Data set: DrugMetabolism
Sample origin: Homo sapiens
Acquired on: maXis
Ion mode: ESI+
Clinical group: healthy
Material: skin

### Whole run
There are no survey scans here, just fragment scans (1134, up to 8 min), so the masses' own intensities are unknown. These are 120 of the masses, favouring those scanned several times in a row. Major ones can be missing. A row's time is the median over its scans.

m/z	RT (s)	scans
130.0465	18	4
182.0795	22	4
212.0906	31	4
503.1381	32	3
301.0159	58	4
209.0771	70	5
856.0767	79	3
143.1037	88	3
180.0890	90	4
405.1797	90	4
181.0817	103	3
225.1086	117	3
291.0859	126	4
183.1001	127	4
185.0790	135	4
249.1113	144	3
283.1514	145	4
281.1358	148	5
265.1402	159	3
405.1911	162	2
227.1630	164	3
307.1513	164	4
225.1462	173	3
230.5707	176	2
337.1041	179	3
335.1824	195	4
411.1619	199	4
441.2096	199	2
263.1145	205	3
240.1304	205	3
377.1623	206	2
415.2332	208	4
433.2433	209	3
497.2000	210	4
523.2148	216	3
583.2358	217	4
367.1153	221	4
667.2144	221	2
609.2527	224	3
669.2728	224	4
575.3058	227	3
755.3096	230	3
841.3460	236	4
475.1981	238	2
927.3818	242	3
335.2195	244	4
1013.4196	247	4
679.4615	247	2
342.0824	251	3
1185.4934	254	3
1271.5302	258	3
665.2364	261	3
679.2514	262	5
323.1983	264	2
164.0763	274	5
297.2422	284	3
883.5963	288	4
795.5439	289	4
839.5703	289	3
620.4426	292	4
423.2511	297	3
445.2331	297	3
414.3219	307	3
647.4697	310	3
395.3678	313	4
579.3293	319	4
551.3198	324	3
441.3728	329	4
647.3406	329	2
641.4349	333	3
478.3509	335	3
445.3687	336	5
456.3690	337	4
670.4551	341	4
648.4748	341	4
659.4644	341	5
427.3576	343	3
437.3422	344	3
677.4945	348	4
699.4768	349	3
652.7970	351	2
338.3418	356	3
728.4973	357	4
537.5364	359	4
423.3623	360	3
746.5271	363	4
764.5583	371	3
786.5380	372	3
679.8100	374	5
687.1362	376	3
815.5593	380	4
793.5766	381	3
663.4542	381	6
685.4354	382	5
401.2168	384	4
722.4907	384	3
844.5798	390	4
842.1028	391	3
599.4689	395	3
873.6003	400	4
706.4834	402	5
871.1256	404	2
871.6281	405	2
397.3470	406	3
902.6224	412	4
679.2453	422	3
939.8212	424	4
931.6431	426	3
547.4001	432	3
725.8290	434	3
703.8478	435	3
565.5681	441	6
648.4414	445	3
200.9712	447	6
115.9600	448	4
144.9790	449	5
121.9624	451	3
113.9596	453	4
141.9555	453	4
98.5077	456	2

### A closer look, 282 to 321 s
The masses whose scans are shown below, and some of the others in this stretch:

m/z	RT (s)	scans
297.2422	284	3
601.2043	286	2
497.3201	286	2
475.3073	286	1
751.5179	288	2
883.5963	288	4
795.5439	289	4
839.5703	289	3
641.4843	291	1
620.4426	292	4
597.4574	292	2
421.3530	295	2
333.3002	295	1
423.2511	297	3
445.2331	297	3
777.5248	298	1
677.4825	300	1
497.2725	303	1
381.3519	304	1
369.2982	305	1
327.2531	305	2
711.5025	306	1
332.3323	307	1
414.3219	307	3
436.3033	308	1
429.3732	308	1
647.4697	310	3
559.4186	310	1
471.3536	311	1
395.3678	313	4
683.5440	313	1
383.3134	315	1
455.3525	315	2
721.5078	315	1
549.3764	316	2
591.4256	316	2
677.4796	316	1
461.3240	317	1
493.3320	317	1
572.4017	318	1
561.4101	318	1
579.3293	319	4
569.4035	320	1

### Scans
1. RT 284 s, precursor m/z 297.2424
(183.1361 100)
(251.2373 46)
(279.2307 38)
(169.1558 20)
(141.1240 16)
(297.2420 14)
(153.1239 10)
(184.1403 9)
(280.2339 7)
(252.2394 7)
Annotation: Likely formula C18H32O3 ([M+H]+, ion C18H33O3+).
Fragment ions:
- 297.2420: precursor
- 279.2307: C18H31O2+
- 251.2373: C17H31O+
- 183.1361: C11H19O2+

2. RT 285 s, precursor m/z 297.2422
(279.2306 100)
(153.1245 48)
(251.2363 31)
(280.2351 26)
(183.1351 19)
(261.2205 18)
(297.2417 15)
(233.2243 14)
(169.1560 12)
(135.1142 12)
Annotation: Likely formula C18H32O3 ([M+H]+, ion C18H33O3+).
Fragment ions:
- 297.2417: precursor
- 279.2306: C18H31O2+
- 261.2205: C18H29O+
- 251.2363: C17H31O+
- 233.2243: C17H29+

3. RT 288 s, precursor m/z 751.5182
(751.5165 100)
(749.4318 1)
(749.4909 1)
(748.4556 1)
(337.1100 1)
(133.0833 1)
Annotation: The ion is C37H76NaO13+. This ion alone may not settle the call.

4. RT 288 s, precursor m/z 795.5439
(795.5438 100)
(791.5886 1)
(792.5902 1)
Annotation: Best ion formula, uncertain: C39H80NaO14+. This ion alone may not settle the call.

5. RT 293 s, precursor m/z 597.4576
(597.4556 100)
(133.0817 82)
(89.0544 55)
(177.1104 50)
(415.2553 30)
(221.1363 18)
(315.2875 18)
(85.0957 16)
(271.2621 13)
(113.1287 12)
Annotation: Likely formula C31H64O10 ([M+H]+, ion C31H65O10+).

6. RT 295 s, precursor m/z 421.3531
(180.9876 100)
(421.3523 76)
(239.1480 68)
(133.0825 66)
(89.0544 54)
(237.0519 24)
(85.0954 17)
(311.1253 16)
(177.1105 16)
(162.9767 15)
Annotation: Likely formula C23H48O6 ([M+H]+, ion C23H49O6+). Much of the strong signal is not assigned to this ion.

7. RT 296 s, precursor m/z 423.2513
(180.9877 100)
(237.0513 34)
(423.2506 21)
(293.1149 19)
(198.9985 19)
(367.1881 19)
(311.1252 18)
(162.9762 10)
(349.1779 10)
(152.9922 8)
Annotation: Likely dibutyl 2-dibutoxyphosphorylbutanedioate, CCCCOC(=O)CC(C(=O)OCCCC)P(=O)(OCCCC)OCCCC (C20H39O7P, [M+H]+).
Fragment ions:
- 423.2506: precursor
- 367.1881: C16H32O7P+
- 349.1779: C16H30O6P+
- 311.1252: C12H24O7P+
- 293.1149: C12H22O6P+
- 237.0513: C8H14O6P+
- 198.9985: C4H8O7P+
- 180.9877: C4H6O6P+
Ranked candidates for C20H39O7P [M+H]+:
- 0.76 dibutyl 2-dibutoxyphosphorylbutanedioate, CCCCOC(=O)CC(C(=O)OCCCC)P(=O)(OCCCC)OCCCC
- 0.24 not listed

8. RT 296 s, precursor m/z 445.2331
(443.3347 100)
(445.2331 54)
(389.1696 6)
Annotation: Elutes with scan 7, and the two masses fit one molecule, C20H39O7P, as [M+H]+ there and [M+Na]+ here. That would make the ion C20H39NaO7P+.

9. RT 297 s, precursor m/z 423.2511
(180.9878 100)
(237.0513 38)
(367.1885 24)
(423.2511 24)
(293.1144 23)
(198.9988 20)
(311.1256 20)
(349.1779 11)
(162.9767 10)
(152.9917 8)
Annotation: Likely dibutyl 2-dibutoxyphosphorylbutanedioate, CCCCOC(=O)CC(C(=O)OCCCC)P(=O)(OCCCC)OCCCC (C20H39O7P, [M+H]+).
Fragment ions:
- 423.2511: precursor
- 367.1885: C16H32O7P+
- 349.1779: C16H30O6P+
- 311.1256: C12H24O7P+
- 293.1144: C12H22O6P+
- 237.0513: C8H14O6P+
- 198.9988: C4H8O7P+
- 180.9878: C4H6O6P+
- 162.9767: C4H4O5P+
Ranked candidates for C20H39O7P [M+H]+:
- 0.76 dibutyl 2-dibutoxyphosphorylbutanedioate, CCCCOC(=O)CC(C(=O)OCCCC)P(=O)(OCCCC)OCCCC
- 0.24 not listed

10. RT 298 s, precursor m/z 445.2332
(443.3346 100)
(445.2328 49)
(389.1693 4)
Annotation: Elutes with scan 7, and the two masses fit one molecule, C20H39O7P, as [M+H]+ there and [M+Na]+ here. That would make the ion C20H39NaO7P+.

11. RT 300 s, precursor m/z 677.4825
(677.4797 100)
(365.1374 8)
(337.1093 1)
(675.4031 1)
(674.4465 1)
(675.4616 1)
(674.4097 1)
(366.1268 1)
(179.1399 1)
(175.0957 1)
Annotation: The ion is C34H70NaO11+. This ion alone may not settle the call.

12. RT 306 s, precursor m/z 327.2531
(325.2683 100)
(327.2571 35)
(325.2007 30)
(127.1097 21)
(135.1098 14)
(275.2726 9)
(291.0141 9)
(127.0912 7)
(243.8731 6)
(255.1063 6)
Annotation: Best ion formula, uncertain: C19H35O4+. A better scan would help confirm this. Much of the strong signal is not assigned to this ion.

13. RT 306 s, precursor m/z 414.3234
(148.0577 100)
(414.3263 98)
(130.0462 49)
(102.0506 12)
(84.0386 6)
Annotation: Best ion formula, uncertain: C23H44NO5+. A better scan would help confirm this.

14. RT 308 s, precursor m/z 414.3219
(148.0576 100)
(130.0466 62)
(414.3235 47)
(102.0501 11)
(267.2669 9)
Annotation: The ion is C23H44NO5+. A better scan would help confirm this. Much of the strong signal is not assigned to this ion.

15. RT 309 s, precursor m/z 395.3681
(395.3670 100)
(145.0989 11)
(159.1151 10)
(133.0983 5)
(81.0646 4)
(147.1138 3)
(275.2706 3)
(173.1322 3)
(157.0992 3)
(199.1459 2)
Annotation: Best ion formula, uncertain: C29H47+. A better scan would help confirm this.
Fragment ions:
- 395.3670: precursor
- 275.2706: C20H35+
- 199.1459: C15H19+
- 173.1322: C13H17+
- 159.1151: C12H15+
- 157.0992: C12H13+
- 145.0989: C11H13+

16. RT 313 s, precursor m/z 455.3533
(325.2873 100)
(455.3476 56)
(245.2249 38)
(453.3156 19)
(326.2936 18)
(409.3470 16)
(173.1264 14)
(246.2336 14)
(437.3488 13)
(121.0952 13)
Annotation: Best ion formula, uncertain: C30H47O3+.
Fragment ions:
- 455.3476: precursor
- 409.3470: C29H45O+
- 325.2873: C24H37+
- 245.2249: C18H29+
Ranked candidates:
- 0.07 Moronic acid, CC1(C)C=C2C3CCC4C5(C)CCC(=O)C(C)(C)C5CCC4(C)C3(C)CCC2(C(=O)O)CC1 as [M+H]+
- 0.04 CC(=O)OC1CCC2(C)C(=CCC3C2CCC2(C)C(C(C)C(=O)C=C(C)C(C)C)CCC32)C1 as [M+H]+
- 0.03 Hederagenin, CC1(C)CCC2(C(=O)O)CCC3(C)C(=CCC4C5(C)CCC(O)C(C)(CO)C5CCC43C)C2C1 as [M+H-H2O]+
- 0.86 not listed

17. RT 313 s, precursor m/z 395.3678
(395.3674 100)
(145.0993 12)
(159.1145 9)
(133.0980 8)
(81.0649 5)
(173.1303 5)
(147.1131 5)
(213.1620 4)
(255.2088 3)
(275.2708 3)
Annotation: Best ion formula, uncertain: C29H47+. Class: Steroids and steroid derivatives.
Fragment ions:
- 395.3674: precursor
- 275.2708: C20H35+
- 255.2088: C19H27+
- 213.1620: C16H21+
- 173.1303: C13H17+
- 159.1145: C12H15+
- 145.0993: C11H13+
Ranked candidates:
- 0.19 Ikshusterol, CCC(CCC(C)C1CCC2C3C(O)C=C4CC(O)CCC4(C)C3CCC12C)C(C)C as [M+H-2H2O]+
- 0.04 Stigmast-4-ene-3,6-diol, CCC(CCC(C)C1CCC2C3CC(O)C4=CC(O)CCC4(C)C3CCC12C)C(C)C as [M+H-2H2O]+
- 0.04 CCC(CCC(C)C1CCC2C3C=CC4=CC=CCC4(C)C3CCC12C)C(C)C as [M+H]+
- 0.73 not listed

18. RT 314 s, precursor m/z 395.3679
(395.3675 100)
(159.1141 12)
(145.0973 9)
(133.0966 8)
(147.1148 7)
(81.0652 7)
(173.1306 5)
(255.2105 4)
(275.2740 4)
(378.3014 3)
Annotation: Best ion formula, uncertain: C29H47+.

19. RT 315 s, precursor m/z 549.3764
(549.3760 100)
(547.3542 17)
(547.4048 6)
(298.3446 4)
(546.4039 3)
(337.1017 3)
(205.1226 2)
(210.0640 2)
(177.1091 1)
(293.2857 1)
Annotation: Best ion formula, uncertain: C32H53O7+. A better scan would help confirm this.

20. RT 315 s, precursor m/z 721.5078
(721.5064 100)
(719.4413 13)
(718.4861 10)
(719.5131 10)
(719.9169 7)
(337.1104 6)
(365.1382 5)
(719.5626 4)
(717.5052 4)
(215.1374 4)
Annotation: The ion is C36H74NaO12+. This ion alone may not settle the call.

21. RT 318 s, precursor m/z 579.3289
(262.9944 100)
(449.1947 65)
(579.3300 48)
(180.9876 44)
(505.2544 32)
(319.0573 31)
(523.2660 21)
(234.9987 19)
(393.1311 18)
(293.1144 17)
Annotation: Best ion formula, uncertain: C28H52O10P+.
Fragment ions:
- 579.3300: precursor
- 523.2660: C24H44O10P+
- 505.2544: C24H42O9P+
- 449.1947: C20H34O9P+
- 393.1311: C16H26O9P+
- 234.9987: C7H8O7P+
- 180.9876: C4H6O6P+

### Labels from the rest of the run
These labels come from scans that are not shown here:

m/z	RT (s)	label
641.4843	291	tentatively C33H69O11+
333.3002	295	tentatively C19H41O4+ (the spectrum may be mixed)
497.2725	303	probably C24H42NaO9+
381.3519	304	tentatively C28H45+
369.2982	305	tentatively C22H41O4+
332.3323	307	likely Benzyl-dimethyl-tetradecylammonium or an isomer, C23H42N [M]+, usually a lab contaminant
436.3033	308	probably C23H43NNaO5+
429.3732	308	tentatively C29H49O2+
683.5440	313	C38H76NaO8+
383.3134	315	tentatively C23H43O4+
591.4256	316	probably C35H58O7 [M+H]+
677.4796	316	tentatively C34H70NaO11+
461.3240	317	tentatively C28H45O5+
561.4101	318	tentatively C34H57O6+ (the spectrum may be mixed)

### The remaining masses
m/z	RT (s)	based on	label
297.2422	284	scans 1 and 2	probably C18H32O3 [M+H]+
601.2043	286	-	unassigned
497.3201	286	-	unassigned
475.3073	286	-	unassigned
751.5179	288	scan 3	probably C37H76NaO13+
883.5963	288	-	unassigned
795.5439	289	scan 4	tentatively C39H80NaO14+
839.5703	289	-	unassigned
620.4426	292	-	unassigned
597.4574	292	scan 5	probably C31H64O10 [M+H]+
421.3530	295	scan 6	probably C23H48O6 [M+H]+ (the spectrum may be mixed)
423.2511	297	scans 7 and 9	likely dibutyl 2-dibutoxyphosphorylbutanedioate, C20H39O7P [M+H]+, usually a lab contaminant
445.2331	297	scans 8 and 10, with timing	probably [M+Na]+ of the molecule that gives 423.2511 (likely dibutyl 2-dibutoxyphosphorylbutanedioate), usually a lab contaminant
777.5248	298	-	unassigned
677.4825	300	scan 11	probably C34H70NaO11+
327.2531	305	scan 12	tentatively C19H35O4+ (the spectrum may be mixed)
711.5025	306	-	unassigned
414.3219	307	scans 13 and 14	tentatively C23H44NO5+
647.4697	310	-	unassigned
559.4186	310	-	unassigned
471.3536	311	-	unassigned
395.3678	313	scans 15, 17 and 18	tentatively C29H47+
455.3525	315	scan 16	tentatively C30H47O3+
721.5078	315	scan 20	probably C36H74NaO12+
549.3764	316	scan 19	tentatively C32H53O7+
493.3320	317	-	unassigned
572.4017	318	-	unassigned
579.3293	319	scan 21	tentatively C28H52O10P+
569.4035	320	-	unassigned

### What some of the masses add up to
- At 297 s, 2 masses probably come from one molecule, likely dibutyl 2-dibutoxyphosphorylbutanedioate (C20H39O7P), usually a lab contaminant: 423.2511 [M+H]+ and 445.2331 [M+Na]+.